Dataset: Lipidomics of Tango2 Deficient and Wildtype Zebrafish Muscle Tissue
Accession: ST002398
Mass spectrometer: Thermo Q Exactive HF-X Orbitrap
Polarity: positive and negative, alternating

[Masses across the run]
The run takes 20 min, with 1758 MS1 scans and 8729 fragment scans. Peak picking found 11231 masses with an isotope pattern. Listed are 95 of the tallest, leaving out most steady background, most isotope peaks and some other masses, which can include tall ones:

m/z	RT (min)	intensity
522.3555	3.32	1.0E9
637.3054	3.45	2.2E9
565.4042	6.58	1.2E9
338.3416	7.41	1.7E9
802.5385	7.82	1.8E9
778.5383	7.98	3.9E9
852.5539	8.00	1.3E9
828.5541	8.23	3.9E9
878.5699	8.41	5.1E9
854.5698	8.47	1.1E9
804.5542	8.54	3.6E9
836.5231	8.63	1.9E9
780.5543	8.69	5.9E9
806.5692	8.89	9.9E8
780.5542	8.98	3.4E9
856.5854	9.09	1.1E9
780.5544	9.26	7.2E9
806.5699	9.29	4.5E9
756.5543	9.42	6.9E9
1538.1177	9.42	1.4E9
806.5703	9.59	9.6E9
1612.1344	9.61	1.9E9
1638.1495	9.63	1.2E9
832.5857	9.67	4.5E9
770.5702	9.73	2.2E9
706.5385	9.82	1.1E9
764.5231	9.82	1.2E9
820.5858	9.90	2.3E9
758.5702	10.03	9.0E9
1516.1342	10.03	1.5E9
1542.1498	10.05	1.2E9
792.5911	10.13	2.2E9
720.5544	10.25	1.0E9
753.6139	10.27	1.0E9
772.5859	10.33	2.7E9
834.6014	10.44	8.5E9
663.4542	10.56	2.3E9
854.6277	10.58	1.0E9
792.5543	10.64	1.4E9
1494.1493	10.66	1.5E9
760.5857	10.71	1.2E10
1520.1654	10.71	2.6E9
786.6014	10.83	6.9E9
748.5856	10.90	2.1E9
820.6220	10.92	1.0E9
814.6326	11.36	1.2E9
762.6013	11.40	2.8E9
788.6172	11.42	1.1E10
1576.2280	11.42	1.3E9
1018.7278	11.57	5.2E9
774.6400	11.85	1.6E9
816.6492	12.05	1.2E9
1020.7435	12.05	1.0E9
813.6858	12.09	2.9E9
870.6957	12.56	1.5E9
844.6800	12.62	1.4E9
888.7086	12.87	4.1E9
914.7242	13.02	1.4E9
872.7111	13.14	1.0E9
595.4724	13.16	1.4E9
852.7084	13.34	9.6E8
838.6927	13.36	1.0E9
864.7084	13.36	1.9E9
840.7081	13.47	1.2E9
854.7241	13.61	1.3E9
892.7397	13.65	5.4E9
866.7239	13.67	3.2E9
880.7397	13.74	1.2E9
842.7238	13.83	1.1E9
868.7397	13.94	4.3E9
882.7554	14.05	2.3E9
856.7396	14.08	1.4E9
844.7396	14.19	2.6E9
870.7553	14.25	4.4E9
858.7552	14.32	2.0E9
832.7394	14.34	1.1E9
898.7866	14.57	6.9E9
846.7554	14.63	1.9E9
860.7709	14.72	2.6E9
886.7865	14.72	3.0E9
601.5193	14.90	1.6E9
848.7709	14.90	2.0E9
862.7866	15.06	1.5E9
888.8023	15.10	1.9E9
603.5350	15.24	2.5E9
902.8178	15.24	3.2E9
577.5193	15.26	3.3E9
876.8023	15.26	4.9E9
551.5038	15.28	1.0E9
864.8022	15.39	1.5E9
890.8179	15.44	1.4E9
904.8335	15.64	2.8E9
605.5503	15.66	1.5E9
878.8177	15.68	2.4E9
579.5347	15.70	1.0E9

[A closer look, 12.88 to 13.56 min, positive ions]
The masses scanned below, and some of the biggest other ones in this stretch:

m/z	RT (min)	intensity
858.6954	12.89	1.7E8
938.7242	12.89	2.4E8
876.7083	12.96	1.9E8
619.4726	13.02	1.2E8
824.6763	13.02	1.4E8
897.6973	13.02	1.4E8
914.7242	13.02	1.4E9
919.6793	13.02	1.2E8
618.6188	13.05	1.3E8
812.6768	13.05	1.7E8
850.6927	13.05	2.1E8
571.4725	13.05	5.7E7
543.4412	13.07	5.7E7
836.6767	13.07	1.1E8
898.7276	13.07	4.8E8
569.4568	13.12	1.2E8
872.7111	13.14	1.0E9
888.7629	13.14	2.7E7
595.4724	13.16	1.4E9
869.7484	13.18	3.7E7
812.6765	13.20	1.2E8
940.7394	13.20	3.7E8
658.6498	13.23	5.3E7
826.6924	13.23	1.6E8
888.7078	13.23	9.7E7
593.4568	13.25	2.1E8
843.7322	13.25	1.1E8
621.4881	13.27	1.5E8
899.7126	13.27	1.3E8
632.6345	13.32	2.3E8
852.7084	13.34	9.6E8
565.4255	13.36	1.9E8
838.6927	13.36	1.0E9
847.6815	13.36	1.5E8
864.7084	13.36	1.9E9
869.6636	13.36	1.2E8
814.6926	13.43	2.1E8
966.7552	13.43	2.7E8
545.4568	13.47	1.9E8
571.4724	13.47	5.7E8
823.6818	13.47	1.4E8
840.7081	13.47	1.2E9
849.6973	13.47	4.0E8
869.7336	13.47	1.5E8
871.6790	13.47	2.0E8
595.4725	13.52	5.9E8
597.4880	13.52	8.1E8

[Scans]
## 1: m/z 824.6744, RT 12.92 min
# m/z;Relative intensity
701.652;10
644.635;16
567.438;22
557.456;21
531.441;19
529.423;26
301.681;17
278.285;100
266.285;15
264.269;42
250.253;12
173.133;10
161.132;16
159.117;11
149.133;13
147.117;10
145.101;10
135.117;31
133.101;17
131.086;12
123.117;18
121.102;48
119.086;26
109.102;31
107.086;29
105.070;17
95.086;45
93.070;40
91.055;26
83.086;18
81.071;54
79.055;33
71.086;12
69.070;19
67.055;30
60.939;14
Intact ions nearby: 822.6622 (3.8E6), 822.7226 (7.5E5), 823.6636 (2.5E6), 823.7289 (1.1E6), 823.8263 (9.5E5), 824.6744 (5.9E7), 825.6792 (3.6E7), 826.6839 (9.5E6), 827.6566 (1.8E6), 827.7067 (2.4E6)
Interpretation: By mass alone: 173.133 C13H17+, 159.117 C12H15+, 149.133 C11H17+, 147.117 C11H15+, 145.101 C11H13+, 135.117 C10H15+, 133.101 C10H13+, 131.086 C10H11+, 123.117 C9H15+, 121.102 C9H13+, 119.086 C9H11+, 109.102 C8H13+, 107.086 C8H11+, 105.070 C8H9+, 95.086 C7H11+, 93.070 C7H9+, 91.055 C7H7+, 83.086 C6H11+, 81.071 C6H9+, 79.055 C6H7+, 71.086 C5H11+, 69.070 C5H9+, 67.055 C5H7+. No confident formula. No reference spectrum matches. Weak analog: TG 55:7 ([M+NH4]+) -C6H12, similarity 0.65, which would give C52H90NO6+.

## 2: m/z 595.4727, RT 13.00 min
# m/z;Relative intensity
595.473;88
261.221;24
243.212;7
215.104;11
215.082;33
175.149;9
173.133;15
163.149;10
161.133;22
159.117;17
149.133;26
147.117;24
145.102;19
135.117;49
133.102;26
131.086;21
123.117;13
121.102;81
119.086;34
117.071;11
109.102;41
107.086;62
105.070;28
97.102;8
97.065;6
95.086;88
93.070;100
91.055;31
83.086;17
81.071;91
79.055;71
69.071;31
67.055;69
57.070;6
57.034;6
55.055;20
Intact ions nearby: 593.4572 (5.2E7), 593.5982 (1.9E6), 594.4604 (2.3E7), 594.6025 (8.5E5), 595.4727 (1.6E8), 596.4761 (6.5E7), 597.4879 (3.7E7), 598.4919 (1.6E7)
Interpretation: The ion is C39H63O4+.
Peak formulas, by exact mass:
- 595.473 = precursor
- 261.221 = C18H29O+
- 243.212 = C18H27+
- 175.149 = C13H19+
- 173.133 = C13H17+
- 163.149 = C12H19+
- 161.133 = C12H17+
- 159.117 = C12H15+
- 149.133 = C11H17+
- 147.117 = C11H15+
- 145.102 = C11H13+
- 135.117 = C10H15+
- 133.102 = C10H13+
- 131.086 = C10H11+
- 123.117 = C9H15+
- 121.102 = C9H13+
- 119.086 = C9H11+
- 117.071 = C9H9+
- 109.102 = C8H13+
- 107.086 = C8H11+
- 105.070 = C8H9+
- 97.102 = C7H13+
- 97.065 = C6H9O+
- 95.086 = C7H11+
- 93.070 = C7H9+
- 91.055 = C7H7+
- 83.086 = C6H11+
- 81.071 = C6H9+
- 79.055 = C6H7+
- 69.071 = C5H9+
- 67.055 = C5H7+
- 57.070 = C4H9+
- 57.034 = C3H5O+
- 55.055 = C4H7+

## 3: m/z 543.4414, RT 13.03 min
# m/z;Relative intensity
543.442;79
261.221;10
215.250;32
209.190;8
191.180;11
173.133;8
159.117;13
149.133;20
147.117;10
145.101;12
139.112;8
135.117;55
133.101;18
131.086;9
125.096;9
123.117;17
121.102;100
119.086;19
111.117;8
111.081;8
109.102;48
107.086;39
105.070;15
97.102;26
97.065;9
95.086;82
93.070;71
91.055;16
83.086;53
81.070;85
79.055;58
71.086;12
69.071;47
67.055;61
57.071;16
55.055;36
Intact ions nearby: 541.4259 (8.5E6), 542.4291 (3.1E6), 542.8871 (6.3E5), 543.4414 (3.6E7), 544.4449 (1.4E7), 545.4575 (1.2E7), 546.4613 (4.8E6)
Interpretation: The ion is C35H59O4+.
Peak formulas, by exact mass:
- 543.442 = precursor
- 209.190 = C14H25O+
- 191.180 = C14H23+
- 173.133 = C13H17+
- 159.117 = C12H15+
- 149.133 = C11H17+
- 147.117 = C11H15+
- 145.101 = C11H13+
- 139.112 = C9H15O+
- 135.117 = C10H15+
- 133.101 = C10H13+
- 131.086 = C10H11+
- 125.096 = C8H13O+
- 123.117 = C9H15+
- 121.102 = C9H13+
- 119.086 = C9H11+
- 111.117 = C8H15+
- 111.081 = C7H11O+
- 109.102 = C8H13+
- 107.086 = C8H11+
- 105.070 = C8H9+
- 97.102 = C7H13+
- 97.065 = C6H9O+
- 95.086 = C7H11+
- 93.070 = C7H9+
- 91.055 = C7H7+
- 83.086 = C6H11+
- 81.070 = C6H9+
- 79.055 = C6H7+
- 71.086 = C5H11+
- 69.071 = C5H9+
- 67.055 = C5H7+
- 57.071 = C4H9+
- 55.055 = C4H7+

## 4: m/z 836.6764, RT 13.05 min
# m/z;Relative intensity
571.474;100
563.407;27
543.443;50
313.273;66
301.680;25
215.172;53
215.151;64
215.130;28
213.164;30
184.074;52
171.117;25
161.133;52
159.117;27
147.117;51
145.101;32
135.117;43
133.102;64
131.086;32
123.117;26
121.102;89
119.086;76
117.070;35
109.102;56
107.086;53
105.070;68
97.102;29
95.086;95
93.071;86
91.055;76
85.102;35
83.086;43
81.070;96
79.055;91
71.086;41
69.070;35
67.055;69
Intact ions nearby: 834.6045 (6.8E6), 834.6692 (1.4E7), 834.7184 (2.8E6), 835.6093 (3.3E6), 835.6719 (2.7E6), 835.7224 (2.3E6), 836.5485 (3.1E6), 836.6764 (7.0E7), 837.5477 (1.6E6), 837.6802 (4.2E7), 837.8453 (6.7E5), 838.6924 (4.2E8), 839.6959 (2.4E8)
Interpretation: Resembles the [M+NH4]+ spectrum of TG 52:7 (m/z 866.7232); the precursor differs by -C2H6. Likely C53H86O6, observed as [M+NH4]+. Treat the relationship as a lead only.
Peak formulas, by exact mass:
- 571.474 = C37H63O4+
- 543.443 = C35H59O4+
- 213.164 = C16H21+
- 171.117 = C13H15+
- 161.133 = C12H17+
- 159.117 = C12H15+
- 147.117 = C11H15+
- 145.101 = C11H13+
- 135.117 = C10H15+
- 133.102 = C10H13+
- 131.086 = C10H11+
- 123.117 = C9H15+
- 121.102 = C9H13+
- 119.086 = C9H11+
- 117.070 = C9H9+
- 109.102 = C8H13+
- 107.086 = C8H11+
- 105.070 = C8H9+
- 97.102 = C7H13+
- 95.086 = C7H11+
- 93.071 = C7H9+
- 91.055 = C7H7+
- 85.102 = C6H13+
- 83.086 = C6H11+
- 81.070 = C6H9+
- 79.055 = C6H7+
- 71.086 = C5H11+
- 69.070 = C5H9+
- 67.055 = C5H7+

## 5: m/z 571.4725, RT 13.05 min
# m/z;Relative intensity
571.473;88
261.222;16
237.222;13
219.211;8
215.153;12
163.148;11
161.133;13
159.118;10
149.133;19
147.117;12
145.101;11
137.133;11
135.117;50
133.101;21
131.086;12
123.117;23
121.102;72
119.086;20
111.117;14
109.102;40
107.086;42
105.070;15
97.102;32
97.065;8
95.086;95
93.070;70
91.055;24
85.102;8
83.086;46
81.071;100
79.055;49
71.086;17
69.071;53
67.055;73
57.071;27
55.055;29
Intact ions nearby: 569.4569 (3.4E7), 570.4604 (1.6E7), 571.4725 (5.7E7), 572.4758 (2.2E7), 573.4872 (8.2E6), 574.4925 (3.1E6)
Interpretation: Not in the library, but it fragments like DG 36:6 offset by -42.0106 = -C2H2O. Formula C37H62O4, [M+H]+. The link is tentative.
Peak formulas, by exact mass:
- 571.473 = precursor
- 261.222 = C18H29O+
- 219.211 = C16H27+
- 163.148 = C12H19+
- 161.133 = C12H17+
- 159.118 = C12H15+
- 149.133 = C11H17+
- 147.117 = C11H15+
- 145.101 = C11H13+
- 137.133 = C10H17+
- 135.117 = C10H15+
- 133.101 = C10H13+
- 131.086 = C10H11+
- 123.117 = C9H15+
- 121.102 = C9H13+
- 119.086 = C9H11+
- 109.102 = C8H13+
- 107.086 = C8H11+
- 105.070 = C8H9+
- 97.102 = C7H13+
- 95.086 = C7H11+
- 93.070 = C7H9+
- 91.055 = C7H7+
- 83.086 = C6H11+
- 81.071 = C6H9+
- 79.055 = C6H7+
- 71.086 = C5H11+
- 69.071 = C5H9+
- 67.055 = C5H7+
- 57.071 = C4H9+
- 55.055 = C4H7+

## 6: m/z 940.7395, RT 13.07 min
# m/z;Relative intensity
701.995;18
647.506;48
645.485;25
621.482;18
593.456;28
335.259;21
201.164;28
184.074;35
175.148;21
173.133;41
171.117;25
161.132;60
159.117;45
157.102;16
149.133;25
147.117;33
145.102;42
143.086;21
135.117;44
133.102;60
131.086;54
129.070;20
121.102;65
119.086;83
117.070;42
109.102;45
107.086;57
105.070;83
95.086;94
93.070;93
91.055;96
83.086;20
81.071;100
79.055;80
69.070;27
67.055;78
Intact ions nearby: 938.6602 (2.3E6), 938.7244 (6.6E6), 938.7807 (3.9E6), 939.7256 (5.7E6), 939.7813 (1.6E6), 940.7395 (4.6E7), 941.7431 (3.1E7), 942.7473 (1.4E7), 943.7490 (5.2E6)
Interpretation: triacylglycerol; TG 58:12; C61H94O6; [M+NH4]+. Only the total of carbons and double bonds is known.
Peak formulas, by exact mass:
- 647.506 = C43H67O4+
- 335.259 = C21H35O3+
- 201.164 = C15H21+
- 175.148 = C13H19+
- 173.133 = C13H17+
- 171.117 = C13H15+
- 161.132 = C12H17+
- 159.117 = C12H15+
- 157.102 = C12H13+
- 149.133 = C11H17+
- 147.117 = C11H15+
- 145.102 = C11H13+
- 143.086 = C11H11+
- 135.117 = C10H15+
- 133.102 = C10H13+
- 131.086 = C10H11+
- 129.070 = C10H9+
- 121.102 = C9H13+
- 119.086 = C9H11+
- 117.070 = C9H9+
- 109.102 = C8H13+
- 107.086 = C8H11+
- 105.070 = C8H9+
- 95.086 = C7H11+
- 93.070 = C7H9+
- 91.055 = C7H7+
- 83.086 = C6H11+
- 81.071 = C6H9+
- 79.055 = C6H7+
- 69.070 = C5H9+
- 67.055 = C5H7+

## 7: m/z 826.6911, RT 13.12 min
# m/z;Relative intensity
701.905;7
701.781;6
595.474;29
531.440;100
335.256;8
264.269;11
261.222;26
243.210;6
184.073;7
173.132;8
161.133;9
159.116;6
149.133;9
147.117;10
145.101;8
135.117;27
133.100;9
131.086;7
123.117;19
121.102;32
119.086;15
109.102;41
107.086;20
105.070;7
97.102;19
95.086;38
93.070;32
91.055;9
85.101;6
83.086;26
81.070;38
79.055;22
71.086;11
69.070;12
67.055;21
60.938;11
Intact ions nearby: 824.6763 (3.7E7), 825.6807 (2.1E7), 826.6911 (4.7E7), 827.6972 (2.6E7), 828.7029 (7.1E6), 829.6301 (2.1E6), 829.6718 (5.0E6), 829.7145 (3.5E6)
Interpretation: [M+NH4]+ of TG 49:6, C52H88O6 (rule-based lipid annotation). Only the total of carbons and double bonds is known.
Peak formulas, by exact mass:
- 595.474 = C39H63O4+
- 261.222 = C18H29O+
- 161.133 = C12H17+
- 149.133 = C11H17+
- 147.117 = C11H15+
- 135.117 = C10H15+
- 131.086 = C10H11+
- 123.117 = C9H15+
- 121.102 = C9H13+
- 119.086 = C9H11+
- 109.102 = C8H13+
- 107.086 = C8H11+
- 105.070 = C8H9+
- 97.102 = C7H13+
- 95.086 = C7H11+
- 93.070 = C7H9+
- 91.055 = C7H7+
- 85.101 = C6H13+
- 83.086 = C6H11+
- 81.070 = C6H9+
- 79.055 = C6H7+
- 71.086 = C5H11+
- 69.070 = C5H9+
- 67.055 = C5H7+

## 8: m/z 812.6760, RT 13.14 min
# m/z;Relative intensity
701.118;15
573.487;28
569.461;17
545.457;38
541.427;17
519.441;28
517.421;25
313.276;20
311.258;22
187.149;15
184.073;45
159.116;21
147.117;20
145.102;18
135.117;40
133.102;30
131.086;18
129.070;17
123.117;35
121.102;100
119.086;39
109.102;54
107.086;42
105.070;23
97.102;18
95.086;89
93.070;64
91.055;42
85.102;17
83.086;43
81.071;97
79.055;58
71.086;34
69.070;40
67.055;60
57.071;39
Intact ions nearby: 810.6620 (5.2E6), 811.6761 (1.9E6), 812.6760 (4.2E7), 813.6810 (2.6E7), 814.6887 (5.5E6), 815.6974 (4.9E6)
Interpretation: [M+NH4]+ of TG 48:6, C51H86O6 (rule-based lipid annotation). Sum composition; the individual chains are not resolved.
Peak formulas, by exact mass:
- 545.457 = C35H61O4+
- 541.427 = C35H57O4+
- 519.441 = C33H59O4+
- 313.276 = C19H37O3+
- 187.149 = C14H19+
- 147.117 = C11H15+
- 145.102 = C11H13+
- 135.117 = C10H15+
- 133.102 = C10H13+
- 131.086 = C10H11+
- 129.070 = C10H9+
- 123.117 = C9H15+
- 121.102 = C9H13+
- 119.086 = C9H11+
- 109.102 = C8H13+
- 107.086 = C8H11+
- 105.070 = C8H9+
- 97.102 = C7H13+
- 95.086 = C7H11+
- 93.070 = C7H9+
- 91.055 = C7H7+
- 85.102 = C6H13+
- 83.086 = C6H11+
- 81.071 = C6H9+
- 79.055 = C6H7+
- 71.086 = C5H11+
- 69.070 = C5H9+
- 67.055 = C5H7+
- 57.071 = C4H9+

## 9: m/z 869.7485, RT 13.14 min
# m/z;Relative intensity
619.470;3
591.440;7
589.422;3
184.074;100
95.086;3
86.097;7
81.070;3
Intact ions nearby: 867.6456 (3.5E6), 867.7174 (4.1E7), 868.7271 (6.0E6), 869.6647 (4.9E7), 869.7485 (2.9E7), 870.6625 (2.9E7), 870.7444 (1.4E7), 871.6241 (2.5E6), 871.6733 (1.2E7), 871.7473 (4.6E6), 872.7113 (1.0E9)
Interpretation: Tentatively the lipid SM 46:2;O2 (C51H101N2O6P, [M+H]+). The spectrum may be mixed.
Peak formulas, by exact mass:
- 184.074 = C5H15NO4P+
- 86.097 = C5H12N+

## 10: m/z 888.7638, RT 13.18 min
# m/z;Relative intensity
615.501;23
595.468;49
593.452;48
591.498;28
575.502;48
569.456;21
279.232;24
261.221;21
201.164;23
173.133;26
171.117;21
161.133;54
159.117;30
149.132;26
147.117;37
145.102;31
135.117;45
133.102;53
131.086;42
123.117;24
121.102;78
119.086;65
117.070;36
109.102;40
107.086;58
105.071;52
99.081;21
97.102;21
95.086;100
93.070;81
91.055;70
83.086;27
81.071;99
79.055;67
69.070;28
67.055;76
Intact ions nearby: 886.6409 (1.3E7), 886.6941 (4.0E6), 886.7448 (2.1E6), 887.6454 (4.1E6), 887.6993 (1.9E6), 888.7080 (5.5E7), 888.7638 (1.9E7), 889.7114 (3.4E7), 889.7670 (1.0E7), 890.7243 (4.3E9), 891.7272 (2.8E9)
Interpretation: Tentative composition C55H102NO7+. The spectrum may be mixed.
Peak formulas, by exact mass:
- 615.501 = C39H67O5+
- 261.221 = C18H29O+
- 201.164 = C15H21+
- 173.133 = C13H17+
- 171.117 = C13H15+
- 161.133 = C12H17+
- 159.117 = C12H15+
- 149.132 = C11H17+
- 147.117 = C11H15+
- 145.102 = C11H13+
- 135.117 = C10H15+
- 133.102 = C10H13+
- 131.086 = C10H11+
- 123.117 = C9H15+
- 121.102 = C9H13+
- 119.086 = C9H11+
- 117.070 = C9H9+
- 109.102 = C8H13+
- 107.086 = C8H11+
- 105.071 = C8H9+
- 99.081 = C6H11O+
- 97.102 = C7H13+
- 95.086 = C7H11+
- 93.070 = C7H9+
- 91.055 = C7H7+
- 83.086 = C6H11+
- 81.071 = C6H9+
- 79.055 = C6H7+
- 69.070 = C5H9+
- 67.055 = C5H7+

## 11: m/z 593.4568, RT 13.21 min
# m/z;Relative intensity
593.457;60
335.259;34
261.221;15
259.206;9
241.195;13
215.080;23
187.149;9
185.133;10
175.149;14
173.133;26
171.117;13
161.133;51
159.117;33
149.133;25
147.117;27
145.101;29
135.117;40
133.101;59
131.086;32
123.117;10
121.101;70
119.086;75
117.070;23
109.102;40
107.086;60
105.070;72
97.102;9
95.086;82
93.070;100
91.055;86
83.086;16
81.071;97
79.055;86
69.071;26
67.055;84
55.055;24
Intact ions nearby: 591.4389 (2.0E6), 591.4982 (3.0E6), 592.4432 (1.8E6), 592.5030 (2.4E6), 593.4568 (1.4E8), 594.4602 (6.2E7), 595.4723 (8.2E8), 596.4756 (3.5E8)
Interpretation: The ion is C39H61O4+.
Peak formulas, by exact mass:
- 593.457 = precursor
- 335.259 = C21H35O3+
- 241.195 = C18H25+
- 187.149 = C14H19+
- 185.133 = C14H17+
- 175.149 = C13H19+
- 173.133 = C13H17+
- 171.117 = C13H15+
- 161.133 = C12H17+
- 159.117 = C12H15+
- 149.133 = C11H17+
- 147.117 = C11H15+
- 145.101 = C11H13+
- 135.117 = C10H15+
- 133.101 = C10H13+
- 131.086 = C10H11+
- 123.117 = C9H15+
- 121.101 = C9H13+
- 119.086 = C9H11+
- 117.070 = C9H9+
- 109.102 = C8H13+
- 107.086 = C8H11+
- 105.070 = C8H9+
- 97.102 = C7H13+
- 95.086 = C7H11+
- 93.070 = C7H9+
- 91.055 = C7H7+
- 83.086 = C6H11+
- 81.071 = C6H9+
- 79.055 = C6H7+
- 69.071 = C5H9+
- 67.055 = C5H7+
- 55.055 = C4H7+

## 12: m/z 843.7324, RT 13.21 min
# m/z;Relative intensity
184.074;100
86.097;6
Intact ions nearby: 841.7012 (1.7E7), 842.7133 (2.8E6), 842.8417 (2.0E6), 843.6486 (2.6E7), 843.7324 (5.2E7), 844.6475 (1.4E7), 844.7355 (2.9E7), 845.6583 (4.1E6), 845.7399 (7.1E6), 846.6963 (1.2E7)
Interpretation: SM 44:1;O2, C49H99N2O6P, [M+H]+; sphingomyelin by its class-specific fragments.
Peak formulas, by exact mass:
- 184.074 = C5H15NO4P+
- 86.097 = C5H12N+

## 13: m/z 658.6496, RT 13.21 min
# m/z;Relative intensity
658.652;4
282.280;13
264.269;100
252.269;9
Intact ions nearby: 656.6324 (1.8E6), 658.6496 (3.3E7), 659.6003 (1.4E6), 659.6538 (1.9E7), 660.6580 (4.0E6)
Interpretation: The fragments point to ceramide: Cer 18:1;O2/26:1, C44H85NO3, [M+H-H2O]+. Double-bond positions are not determined.
Peak formulas, by exact mass:
- 658.652 = precursor
- 282.280 = C18H36NO+
- 264.269 = C18H34N+
- 252.269 = C17H34N+

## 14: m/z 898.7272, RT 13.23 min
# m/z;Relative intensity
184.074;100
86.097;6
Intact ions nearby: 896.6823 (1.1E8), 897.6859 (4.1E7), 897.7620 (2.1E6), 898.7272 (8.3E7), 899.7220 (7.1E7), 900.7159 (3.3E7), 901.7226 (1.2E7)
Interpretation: Ion C52H101NO8P+, likely [M+H]+ of C52H100NO8P; structure open. Likely class: Glycerophospholipids.
Peak formulas, by exact mass:
- 184.074 = C5H15NO4P+
- 86.097 = C5H12N+

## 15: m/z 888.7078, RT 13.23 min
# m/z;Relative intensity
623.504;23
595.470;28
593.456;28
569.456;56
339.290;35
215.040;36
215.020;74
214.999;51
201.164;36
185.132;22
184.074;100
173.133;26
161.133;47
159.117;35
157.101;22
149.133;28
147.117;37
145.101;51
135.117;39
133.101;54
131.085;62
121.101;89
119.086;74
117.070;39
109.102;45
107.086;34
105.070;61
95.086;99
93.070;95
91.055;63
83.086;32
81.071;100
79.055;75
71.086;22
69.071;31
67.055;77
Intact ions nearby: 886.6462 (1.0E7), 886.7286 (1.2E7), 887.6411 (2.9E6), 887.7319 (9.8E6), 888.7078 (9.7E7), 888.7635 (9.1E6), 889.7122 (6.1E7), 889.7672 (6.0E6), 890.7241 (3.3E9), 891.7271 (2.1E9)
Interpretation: C57H94NO6+ fits the precursor's mass; [M+NH4]+ of C57H90O6. Structure not assigned.
Peak formulas, by exact mass:
- 339.290 = C21H39O3+
- 201.164 = C15H21+
- 173.133 = C13H17+
- 161.133 = C12H17+
- 159.117 = C12H15+
- 157.101 = C12H13+
- 149.133 = C11H17+
- 147.117 = C11H15+
- 145.101 = C11H13+
- 135.117 = C10H15+
- 133.101 = C10H13+
- 131.085 = C10H11+
- 121.101 = C9H13+
- 119.086 = C9H11+
- 117.070 = C9H9+
- 109.102 = C8H13+
- 107.086 = C8H11+
- 105.070 = C8H9+
- 95.086 = C7H11+
- 93.070 = C7H9+
- 91.055 = C7H7+
- 83.086 = C6H11+
- 81.071 = C6H9+
- 79.055 = C6H7+
- 71.086 = C5H11+
- 69.071 = C5H9+
- 67.055 = C5H7+

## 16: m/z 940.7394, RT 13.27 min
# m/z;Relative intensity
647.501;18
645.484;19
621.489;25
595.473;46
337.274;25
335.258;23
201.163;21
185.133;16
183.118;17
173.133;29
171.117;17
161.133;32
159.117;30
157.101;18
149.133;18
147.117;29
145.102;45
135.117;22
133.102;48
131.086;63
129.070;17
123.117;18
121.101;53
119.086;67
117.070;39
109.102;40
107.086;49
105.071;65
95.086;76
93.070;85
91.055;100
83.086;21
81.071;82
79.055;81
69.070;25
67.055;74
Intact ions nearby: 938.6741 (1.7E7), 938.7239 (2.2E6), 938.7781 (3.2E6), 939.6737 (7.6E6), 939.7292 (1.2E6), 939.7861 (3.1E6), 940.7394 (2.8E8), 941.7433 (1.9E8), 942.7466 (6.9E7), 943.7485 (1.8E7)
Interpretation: Tentative composition C61H98NO6+.
Peak formulas, by exact mass:
- 621.489 = C41H65O4+
- 595.473 = C39H63O4+
- 335.258 = C21H35O3+
- 185.133 = C14H17+
- 183.118 = C14H15+
- 173.133 = C13H17+
- 171.117 = C13H15+
- 161.133 = C12H17+
- 159.117 = C12H15+
- 157.101 = C12H13+
- 149.133 = C11H17+
- 147.117 = C11H15+
- 145.102 = C11H13+
- 135.117 = C10H15+
- 133.102 = C10H13+
- 131.086 = C10H11+
- 129.070 = C10H9+
- 123.117 = C9H15+
- 121.101 = C9H13+
- 119.086 = C9H11+
- 117.070 = C9H9+
- 109.102 = C8H13+
- 107.086 = C8H11+
- 105.071 = C8H9+
- 95.086 = C7H11+
- 93.070 = C7H9+
- 91.055 = C7H7+
- 83.086 = C6H11+
- 81.071 = C6H9+
- 79.055 = C6H7+
- 69.070 = C5H9+
- 67.055 = C5H7+

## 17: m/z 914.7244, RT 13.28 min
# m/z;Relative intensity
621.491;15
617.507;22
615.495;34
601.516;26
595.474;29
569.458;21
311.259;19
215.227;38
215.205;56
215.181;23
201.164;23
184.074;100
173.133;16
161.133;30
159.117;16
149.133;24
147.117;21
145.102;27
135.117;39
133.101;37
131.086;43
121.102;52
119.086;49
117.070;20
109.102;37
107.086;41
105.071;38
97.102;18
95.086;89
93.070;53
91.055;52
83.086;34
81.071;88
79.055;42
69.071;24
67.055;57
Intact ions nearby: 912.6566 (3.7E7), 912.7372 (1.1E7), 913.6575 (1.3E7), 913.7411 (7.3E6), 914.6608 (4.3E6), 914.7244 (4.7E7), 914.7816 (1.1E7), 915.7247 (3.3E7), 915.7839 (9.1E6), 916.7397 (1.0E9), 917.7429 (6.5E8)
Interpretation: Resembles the [M+NH4]+ spectrum of TG 58:12 (m/z 940.7389); the precursor differs by -C2H2. Likely C59H92O6, observed as [M+NH4]+. Treat the relationship as a lead only.
Peak formulas, by exact mass:
- 621.491 = C41H65O4+
- 595.474 = C39H63O4+
- 569.458 = C37H61O4+
- 215.181 = C16H23+
- 201.164 = C15H21+
- 173.133 = C13H17+
- 161.133 = C12H17+
- 159.117 = C12H15+
- 149.133 = C11H17+
- 147.117 = C11H15+
- 145.102 = C11H13+
- 135.117 = C10H15+
- 133.101 = C10H13+
- 131.086 = C10H11+
- 121.102 = C9H13+
- 119.086 = C9H11+
- 117.070 = C9H9+
- 109.102 = C8H13+
- 107.086 = C8H11+
- 105.071 = C8H9+
- 97.102 = C7H13+
- 95.086 = C7H11+
- 93.070 = C7H9+
- 91.055 = C7H7+
- 83.086 = C6H11+
- 81.071 = C6H9+
- 79.055 = C6H7+
- 69.071 = C5H9+
- 67.055 = C5H7+

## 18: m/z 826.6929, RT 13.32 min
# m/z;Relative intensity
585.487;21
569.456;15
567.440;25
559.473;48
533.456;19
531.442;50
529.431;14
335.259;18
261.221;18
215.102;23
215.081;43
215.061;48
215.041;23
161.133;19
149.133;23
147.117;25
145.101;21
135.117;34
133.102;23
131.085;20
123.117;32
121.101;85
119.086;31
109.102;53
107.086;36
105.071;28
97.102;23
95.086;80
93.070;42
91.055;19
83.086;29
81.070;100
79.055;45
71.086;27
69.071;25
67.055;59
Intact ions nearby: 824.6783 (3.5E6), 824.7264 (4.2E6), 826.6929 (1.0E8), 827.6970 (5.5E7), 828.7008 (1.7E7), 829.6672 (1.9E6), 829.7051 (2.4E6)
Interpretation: The ion is C52H92NO6+.
Peak formulas, by exact mass:
- 559.473 = C36H63O4+
- 531.442 = C34H59O4+
- 335.259 = C21H35O3+
- 215.081 = C9H13NO5+•
- 161.133 = C12H17+
- 149.133 = C11H17+
- 147.117 = C11H15+
- 145.101 = C11H13+
- 135.117 = C10H15+
- 133.102 = C10H13+
- 131.085 = C10H11+
- 123.117 = C9H15+
- 121.101 = C9H13+
- 119.086 = C9H11+
- 109.102 = C8H13+
- 107.086 = C8H11+
- 105.071 = C8H9+
- 97.102 = C7H13+
- 95.086 = C7H11+
- 93.070 = C7H9+
- 91.055 = C7H7+
- 83.086 = C6H11+
- 81.070 = C6H9+
- 79.055 = C6H7+
- 71.086 = C5H11+
- 69.071 = C5H9+
- 67.055 = C5H7+

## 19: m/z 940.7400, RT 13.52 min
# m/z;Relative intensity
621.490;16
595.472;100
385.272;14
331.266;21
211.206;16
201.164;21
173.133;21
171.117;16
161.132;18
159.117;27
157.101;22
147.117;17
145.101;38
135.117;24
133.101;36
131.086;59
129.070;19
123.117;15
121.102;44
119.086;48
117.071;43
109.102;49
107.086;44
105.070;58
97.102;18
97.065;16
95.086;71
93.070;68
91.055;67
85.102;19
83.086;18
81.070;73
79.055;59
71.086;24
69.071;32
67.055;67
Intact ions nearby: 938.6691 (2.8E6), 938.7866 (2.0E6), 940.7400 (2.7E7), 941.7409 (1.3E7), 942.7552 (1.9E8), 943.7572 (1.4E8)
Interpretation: The ion is C61H98NO6+.
Peak formulas, by exact mass:
- 621.490 = C41H65O4+
- 331.266 = C22H35O2+
- 211.206 = C14H27O+
- 201.164 = C15H21+
- 173.133 = C13H17+
- 171.117 = C13H15+
- 161.132 = C12H17+
- 159.117 = C12H15+
- 157.101 = C12H13+
- 147.117 = C11H15+
- 145.101 = C11H13+
- 135.117 = C10H15+
- 133.101 = C10H13+
- 131.086 = C10H11+
- 129.070 = C10H9+
- 123.117 = C9H15+
- 121.102 = C9H13+
- 119.086 = C9H11+
- 117.071 = C9H9+
- 109.102 = C8H13+
- 107.086 = C8H11+
- 105.070 = C8H9+
- 97.102 = C7H13+
- 97.065 = C6H9O+
- 95.086 = C7H11+
- 93.070 = C7H9+
- 91.055 = C7H7+
- 85.102 = C6H13+
- 83.086 = C6H11+
- 81.070 = C6H9+
- 79.055 = C6H7+
- 71.086 = C5H11+
- 69.071 = C5H9+
- 67.055 = C5H7+

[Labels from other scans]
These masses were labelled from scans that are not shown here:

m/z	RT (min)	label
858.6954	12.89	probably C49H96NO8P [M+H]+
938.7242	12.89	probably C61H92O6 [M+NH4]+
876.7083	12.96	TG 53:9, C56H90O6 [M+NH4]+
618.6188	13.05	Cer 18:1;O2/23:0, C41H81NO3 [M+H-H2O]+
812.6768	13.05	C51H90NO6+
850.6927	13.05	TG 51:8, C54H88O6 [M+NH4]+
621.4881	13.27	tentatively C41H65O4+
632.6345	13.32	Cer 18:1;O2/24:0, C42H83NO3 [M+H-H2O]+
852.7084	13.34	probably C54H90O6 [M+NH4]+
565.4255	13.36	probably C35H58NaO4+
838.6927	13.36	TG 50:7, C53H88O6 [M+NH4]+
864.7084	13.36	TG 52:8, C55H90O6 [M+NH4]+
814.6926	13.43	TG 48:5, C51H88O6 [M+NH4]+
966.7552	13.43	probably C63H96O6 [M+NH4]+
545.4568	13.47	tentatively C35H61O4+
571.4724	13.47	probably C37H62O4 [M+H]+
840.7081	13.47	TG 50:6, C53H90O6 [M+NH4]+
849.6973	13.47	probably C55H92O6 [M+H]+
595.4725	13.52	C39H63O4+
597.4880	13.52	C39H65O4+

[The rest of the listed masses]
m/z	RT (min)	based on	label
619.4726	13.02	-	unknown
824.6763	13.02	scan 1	unknown
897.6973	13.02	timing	probably [M+H]+ of the molecule that gives 914.7242 (C59H92O6)
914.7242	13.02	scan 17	probably C59H92O6 [M+NH4]+
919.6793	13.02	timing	probably [M+Na]+ of the molecule that gives 914.7242 (C59H92O6)
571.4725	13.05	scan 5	probably C37H62O4 [M+H]+
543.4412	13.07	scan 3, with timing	C35H59O4+, probably an in-source fragment of the molecule that gives 836.6767 (C53H86O6)
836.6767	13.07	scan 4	probably C53H86O6 [M+NH4]+
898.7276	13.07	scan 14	probably C52H100NO8P [M+H]+
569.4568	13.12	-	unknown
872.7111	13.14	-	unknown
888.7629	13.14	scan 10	tentatively C55H102NO7+ (the spectrum may be mixed)
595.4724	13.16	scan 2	C39H63O4+
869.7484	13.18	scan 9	tentatively SM 46:2;O2, C51H101N2O6P [M+H]+ (the spectrum may be mixed)
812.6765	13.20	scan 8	TG 48:6, C51H86O6 [M+NH4]+
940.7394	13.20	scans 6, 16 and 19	TG 58:12, C61H94O6 [M+NH4]+
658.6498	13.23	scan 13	Cer 18:1;O2/26:1, C44H85NO3 [M+H-H2O]+
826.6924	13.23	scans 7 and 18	TG 49:6, C52H88O6 [M+NH4]+
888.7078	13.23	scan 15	probably C57H90O6 [M+NH4]+
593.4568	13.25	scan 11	C39H61O4+
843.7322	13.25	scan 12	SM 44:1;O2, C49H99N2O6P [M+H]+
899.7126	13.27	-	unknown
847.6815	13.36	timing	probably [M+H]+ of the molecule that gives 864.7084 (TG 52:8)
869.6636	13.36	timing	probably [M+Na]+ of the molecule that gives 864.7084 (TG 52:8)
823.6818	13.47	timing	probably [M+H]+ of the molecule that gives 840.7081 (TG 50:6)
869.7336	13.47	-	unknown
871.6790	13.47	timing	probably [M+Na]+ of the molecule that gives 849.6973 (C55H92O6)

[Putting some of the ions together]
- At 13.02 min, 3 masses probably come from one molecule, C59H92O6: 914.7242 [M+NH4]+, 897.6973 [M+H]+ and 919.6793 [M+Na]+.
- At 13.07 min, 2 masses probably come from one molecule, C53H86O6: 836.6767 [M+NH4]+ and 543.4412 fragment.
- At 13.36 min, 3 masses probably come from one molecule, TG 52:8 (C55H90O6): 864.7084 [M+NH4]+, 847.6815 [M+H]+ and 869.6636 [M+Na]+.
- At 13.47 min, 2 masses probably come from one molecule, TG 50:6 (C53H90O6): 840.7081 [M+NH4]+ and 823.6818 [M+H]+.
- At 13.47 min, 2 masses probably come from one molecule, C55H92O6: 849.6973 [M+H]+ and 871.6790 [M+Na]+.